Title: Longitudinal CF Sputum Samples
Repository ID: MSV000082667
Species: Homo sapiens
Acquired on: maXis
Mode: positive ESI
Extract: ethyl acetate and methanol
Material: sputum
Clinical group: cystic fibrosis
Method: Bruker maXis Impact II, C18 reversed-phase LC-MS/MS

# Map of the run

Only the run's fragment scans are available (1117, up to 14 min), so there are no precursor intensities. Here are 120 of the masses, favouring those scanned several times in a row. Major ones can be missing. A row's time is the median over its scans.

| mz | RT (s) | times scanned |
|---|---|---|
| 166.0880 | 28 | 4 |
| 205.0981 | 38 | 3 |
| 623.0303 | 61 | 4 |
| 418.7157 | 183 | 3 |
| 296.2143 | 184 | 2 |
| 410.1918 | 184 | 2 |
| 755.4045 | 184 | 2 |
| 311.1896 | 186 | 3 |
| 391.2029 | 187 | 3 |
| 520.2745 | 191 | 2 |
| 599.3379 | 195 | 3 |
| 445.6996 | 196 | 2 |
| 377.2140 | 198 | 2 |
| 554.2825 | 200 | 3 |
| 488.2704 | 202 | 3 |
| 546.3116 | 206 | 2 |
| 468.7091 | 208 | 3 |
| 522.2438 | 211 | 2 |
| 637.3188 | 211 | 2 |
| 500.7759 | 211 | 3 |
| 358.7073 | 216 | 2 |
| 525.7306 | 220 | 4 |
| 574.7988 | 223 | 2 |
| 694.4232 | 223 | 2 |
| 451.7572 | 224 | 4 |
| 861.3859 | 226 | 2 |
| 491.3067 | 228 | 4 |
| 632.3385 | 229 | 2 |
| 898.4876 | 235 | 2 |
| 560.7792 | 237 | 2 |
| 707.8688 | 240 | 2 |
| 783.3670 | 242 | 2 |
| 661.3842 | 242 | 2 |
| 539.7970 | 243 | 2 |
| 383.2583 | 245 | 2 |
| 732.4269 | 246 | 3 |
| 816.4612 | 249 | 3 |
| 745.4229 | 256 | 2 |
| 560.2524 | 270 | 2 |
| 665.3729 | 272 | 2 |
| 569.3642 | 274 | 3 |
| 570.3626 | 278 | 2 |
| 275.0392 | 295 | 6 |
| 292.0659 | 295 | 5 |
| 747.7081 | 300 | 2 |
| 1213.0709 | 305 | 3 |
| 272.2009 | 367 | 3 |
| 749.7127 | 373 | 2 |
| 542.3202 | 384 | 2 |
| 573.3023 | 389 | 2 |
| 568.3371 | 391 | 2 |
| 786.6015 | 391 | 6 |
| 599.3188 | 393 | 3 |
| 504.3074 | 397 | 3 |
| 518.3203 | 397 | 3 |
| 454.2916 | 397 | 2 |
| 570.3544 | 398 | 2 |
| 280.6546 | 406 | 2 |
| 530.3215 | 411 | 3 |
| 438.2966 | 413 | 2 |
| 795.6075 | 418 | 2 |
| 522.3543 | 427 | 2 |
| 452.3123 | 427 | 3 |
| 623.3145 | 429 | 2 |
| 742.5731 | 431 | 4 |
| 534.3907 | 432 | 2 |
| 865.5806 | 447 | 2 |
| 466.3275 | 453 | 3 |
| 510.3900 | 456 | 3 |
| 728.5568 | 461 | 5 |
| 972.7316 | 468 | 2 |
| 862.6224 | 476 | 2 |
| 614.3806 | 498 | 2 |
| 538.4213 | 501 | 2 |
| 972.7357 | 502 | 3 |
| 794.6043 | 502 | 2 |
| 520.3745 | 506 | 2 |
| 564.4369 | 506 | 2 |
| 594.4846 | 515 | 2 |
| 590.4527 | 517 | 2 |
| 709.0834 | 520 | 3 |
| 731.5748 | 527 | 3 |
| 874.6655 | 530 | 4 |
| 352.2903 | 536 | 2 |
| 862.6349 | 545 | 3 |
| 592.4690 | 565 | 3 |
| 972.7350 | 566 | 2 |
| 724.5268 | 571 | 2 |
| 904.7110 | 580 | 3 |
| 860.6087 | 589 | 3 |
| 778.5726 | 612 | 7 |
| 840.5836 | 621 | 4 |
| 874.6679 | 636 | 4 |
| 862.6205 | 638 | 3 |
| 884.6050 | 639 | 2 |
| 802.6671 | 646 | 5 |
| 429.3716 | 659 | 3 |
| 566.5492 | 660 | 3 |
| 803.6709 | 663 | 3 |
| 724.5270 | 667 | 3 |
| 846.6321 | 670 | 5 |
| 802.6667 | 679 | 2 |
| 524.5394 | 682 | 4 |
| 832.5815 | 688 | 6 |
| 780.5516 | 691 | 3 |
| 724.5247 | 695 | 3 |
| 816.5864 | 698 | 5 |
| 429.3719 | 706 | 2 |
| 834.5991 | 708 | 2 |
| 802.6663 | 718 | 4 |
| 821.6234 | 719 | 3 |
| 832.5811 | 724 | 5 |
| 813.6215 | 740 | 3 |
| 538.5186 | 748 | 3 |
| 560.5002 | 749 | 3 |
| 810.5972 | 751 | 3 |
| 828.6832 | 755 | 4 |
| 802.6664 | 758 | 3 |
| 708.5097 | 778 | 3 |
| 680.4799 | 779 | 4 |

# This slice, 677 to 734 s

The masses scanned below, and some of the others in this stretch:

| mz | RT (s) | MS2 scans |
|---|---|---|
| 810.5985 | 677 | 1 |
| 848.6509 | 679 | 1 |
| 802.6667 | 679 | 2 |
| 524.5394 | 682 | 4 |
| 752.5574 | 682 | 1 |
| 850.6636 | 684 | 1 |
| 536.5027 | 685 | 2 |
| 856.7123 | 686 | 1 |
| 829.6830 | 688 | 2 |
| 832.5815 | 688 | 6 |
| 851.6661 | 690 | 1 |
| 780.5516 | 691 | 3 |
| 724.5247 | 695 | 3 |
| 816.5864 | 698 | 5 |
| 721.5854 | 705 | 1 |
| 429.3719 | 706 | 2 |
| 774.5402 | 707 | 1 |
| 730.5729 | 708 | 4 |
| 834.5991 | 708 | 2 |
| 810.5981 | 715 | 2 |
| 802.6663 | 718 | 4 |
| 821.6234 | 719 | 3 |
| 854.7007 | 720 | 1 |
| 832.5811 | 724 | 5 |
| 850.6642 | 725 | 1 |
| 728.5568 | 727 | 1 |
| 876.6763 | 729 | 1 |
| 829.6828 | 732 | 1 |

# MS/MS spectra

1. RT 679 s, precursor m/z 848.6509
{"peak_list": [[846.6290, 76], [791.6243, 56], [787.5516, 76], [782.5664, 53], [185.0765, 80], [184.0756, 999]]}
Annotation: Probably PC O-42:6, C50H90NO7P, as [M+H]+. A better scan would help confirm this. Estimated probability 0.82.
Peaks:
  184.0756 C12H10NO+

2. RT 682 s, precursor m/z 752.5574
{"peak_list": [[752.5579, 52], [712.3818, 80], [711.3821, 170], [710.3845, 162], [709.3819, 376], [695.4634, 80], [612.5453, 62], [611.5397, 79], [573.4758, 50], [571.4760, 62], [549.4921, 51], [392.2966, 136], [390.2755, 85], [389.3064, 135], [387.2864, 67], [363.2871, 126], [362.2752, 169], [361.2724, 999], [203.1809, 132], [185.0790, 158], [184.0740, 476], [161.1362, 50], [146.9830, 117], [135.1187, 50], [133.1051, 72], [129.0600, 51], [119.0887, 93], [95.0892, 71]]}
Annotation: Composition C43H79NO7P+; not identified further.

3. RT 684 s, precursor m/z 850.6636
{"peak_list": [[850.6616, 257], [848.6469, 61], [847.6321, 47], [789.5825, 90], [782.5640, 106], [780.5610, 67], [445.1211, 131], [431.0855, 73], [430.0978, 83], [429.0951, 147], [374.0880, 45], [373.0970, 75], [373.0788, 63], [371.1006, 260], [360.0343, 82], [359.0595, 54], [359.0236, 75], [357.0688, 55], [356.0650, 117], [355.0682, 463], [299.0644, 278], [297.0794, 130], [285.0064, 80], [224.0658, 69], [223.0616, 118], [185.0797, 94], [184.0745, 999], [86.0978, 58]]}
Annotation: Likely formula C50H92NO7P ([M+H]+, ion C50H93NO7P+).

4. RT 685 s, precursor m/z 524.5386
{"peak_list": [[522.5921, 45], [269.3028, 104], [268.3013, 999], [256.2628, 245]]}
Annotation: Composition C34H70NO2+; not identified further. A better scan would help confirm this.

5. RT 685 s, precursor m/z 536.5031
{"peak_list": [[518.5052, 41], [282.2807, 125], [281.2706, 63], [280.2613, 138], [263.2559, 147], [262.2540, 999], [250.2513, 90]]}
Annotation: Composition C34H66NO3+; not identified further. A better scan would help confirm this.

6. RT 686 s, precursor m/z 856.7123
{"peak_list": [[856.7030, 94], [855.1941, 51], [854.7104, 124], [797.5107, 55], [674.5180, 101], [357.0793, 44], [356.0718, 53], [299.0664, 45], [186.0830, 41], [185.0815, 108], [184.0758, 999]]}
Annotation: Likely formula C50H98NO7P ([M+H]+, ion C50H99NO7P+). Estimated probability 0.77.
Peaks:
  184.0758 C12H10NO+
  856.7030 C50H99NO7P+ (precursor)

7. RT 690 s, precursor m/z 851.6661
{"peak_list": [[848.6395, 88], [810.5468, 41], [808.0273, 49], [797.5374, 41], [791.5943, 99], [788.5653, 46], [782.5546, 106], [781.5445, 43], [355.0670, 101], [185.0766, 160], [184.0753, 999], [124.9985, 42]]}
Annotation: Tentatively the lipid PC O-42:5 (C50H92NO7P, [M+H]+). The selected precursor is its M+1 isotope peak. Estimated probability 0.66.

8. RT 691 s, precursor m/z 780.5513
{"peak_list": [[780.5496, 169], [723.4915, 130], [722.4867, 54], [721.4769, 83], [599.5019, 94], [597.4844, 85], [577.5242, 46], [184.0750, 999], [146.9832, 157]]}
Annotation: Ion formula probably C42H80NNaO8P+. Estimated probability 0.62.
Peaks:
  146.9832 C4H4O4P+
  184.0750 C12H10NO+
  721.4769 C39H71NaO8P+ loss of C3H9N
  723.4915 C39H73NaO8P+ loss of C3H7N
  780.5496 C42H80NNaO8P+ (precursor)

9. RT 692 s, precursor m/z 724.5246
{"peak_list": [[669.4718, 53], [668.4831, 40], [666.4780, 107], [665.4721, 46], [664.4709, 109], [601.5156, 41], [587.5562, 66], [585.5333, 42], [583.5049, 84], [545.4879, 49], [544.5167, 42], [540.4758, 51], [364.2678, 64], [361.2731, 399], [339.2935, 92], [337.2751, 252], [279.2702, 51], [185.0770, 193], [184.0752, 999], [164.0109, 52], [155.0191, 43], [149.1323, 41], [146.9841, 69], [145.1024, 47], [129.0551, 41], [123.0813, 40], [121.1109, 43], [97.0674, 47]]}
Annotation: Ion formula probably C41H75NO7P+. Estimated probability 0.83. Likely class: Glycerophospholipids.
Peaks:
  129.0551 C6H9O3+
  146.9841 C4H4O4P+
  149.1323 C11H17+
  164.0109 C4H7NO4P+
  184.0752 C12H10NO+
  337.2751 C24H35N+•
  361.2731 C23H37O3+
  540.4758 C36H62NO2+ loss of C5H13O5P
  583.5049 C39H67O3+ loss of C2H8NO4P
  601.5156 C39H69O4+ loss of C2H6NO3P
  664.4709 C38H67NO6P+ loss of C3H8O

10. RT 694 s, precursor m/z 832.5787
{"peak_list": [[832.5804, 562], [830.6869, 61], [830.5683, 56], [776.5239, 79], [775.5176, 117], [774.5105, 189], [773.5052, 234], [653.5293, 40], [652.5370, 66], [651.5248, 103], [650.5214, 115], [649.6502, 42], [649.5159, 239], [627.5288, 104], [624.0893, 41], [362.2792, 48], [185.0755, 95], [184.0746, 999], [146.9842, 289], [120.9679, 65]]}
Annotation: Ion formula probably C46H84NNaO8P+. Estimated probability 0.61. Likely class: Glycerophospholipids.
Peaks:
  120.9679 C2H2O4P+
  146.9842 C4H4O4P+
  627.5288 C39H72NaO4+
  652.5370 C37H76NNaO4P+ loss of C9H8O4
  773.5052 C43H75NaO8P+ loss of C3H9N
  832.5804 C46H84NNaO8P+ (precursor)

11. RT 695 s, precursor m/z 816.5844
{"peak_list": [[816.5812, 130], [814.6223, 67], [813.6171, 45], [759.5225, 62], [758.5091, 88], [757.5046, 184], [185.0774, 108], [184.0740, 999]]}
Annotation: Composition C46H84NNaO7P+; not identified further. Another ion of the same compound would help confirm this.

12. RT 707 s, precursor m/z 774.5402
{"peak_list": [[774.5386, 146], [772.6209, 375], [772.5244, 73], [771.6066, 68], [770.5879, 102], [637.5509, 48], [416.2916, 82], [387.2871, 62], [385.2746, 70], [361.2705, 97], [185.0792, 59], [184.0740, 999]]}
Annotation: Ion formula probably C45H77NO7P+. A better scan would help confirm this.

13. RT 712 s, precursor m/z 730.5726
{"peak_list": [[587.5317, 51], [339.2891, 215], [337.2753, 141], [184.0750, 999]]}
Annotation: Ion formula probably C41H81NO7P+.
Peaks:
  184.0750 C12H10NO+
  337.2753 C24H35N+•
  339.2891 C21H39O3+

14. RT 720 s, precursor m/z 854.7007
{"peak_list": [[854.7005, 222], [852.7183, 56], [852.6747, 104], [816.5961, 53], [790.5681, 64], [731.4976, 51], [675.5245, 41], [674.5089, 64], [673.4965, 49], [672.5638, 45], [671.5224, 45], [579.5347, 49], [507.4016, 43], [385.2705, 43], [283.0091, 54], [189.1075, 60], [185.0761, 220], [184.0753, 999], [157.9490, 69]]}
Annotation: Ion formula probably C50H97NO7P+. A better scan would help confirm this. Estimated probability 0.73.
Peaks:
  184.0753 C12H10NO+
  385.2705 C18H42O6P+
  579.5347 C37H71O4+
  672.5638 C39H79NO5P+ loss of C11H18O2
  674.5089 C37H73NO7P+ loss of C13H24
  854.7005 C50H97NO7P+ (precursor)

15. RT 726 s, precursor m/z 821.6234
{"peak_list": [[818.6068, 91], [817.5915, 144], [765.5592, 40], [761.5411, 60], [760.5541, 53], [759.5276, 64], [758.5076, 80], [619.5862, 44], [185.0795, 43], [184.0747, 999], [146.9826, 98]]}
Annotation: Probably PC O-40:6, C48H86NO7P, as [M+H]+. The selected precursor is its M+1 isotope peak. Estimated probability 0.80.

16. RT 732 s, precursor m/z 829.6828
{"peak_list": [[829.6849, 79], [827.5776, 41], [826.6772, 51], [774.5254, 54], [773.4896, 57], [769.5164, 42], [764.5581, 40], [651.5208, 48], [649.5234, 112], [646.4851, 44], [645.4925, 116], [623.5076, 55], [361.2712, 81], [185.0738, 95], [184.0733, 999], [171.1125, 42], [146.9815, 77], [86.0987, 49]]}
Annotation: Probably PC O-40:2, C48H94NO7P, as [M+H]+. The selected precursor is its M+1 isotope peak. Estimated probability 0.75.

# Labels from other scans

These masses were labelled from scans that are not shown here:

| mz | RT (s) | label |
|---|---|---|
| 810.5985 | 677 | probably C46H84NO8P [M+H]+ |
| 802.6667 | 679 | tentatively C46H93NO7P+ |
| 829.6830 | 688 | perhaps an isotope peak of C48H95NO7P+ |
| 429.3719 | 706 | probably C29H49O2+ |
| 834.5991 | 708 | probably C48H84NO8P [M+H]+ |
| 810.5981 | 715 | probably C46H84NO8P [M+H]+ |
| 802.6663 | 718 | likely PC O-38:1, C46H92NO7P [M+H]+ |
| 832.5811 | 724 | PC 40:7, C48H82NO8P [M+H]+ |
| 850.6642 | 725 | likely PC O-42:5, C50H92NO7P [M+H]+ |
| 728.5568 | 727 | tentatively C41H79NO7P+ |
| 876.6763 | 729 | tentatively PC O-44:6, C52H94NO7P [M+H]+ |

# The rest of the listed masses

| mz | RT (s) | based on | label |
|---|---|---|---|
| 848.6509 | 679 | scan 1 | likely PC O-42:6, C50H90NO7P [M+H]+ |
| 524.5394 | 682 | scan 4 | probably C34H70NO2+ |
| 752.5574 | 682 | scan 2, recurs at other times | probably C43H79NO7P+ (perhaps background, or a peak's tail) |
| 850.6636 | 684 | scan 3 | probably C50H92NO7P [M+H]+ |
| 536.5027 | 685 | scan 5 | probably C34H66NO3+ |
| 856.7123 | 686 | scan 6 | probably C50H98NO7P [M+H]+ |
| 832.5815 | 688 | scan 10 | tentatively C46H84NNaO8P+ |
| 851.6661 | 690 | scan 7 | perhaps an isotope peak of C50H93NO7P+ |
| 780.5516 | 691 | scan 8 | tentatively C42H80NNaO8P+ |
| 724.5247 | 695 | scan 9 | tentatively C41H75NO7P+ |
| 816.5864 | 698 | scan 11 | probably C46H84NNaO7P+ |
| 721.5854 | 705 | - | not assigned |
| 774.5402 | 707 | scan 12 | tentatively C45H77NO7P+ |
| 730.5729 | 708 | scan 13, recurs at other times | tentatively C41H81NO7P+ (perhaps background, or a peak's tail) |
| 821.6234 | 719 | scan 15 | perhaps an isotope peak of C48H87NO7P+ |
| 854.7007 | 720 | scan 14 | tentatively C50H97NO7P+ |
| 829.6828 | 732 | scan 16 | perhaps an isotope peak of C48H95NO7P+ |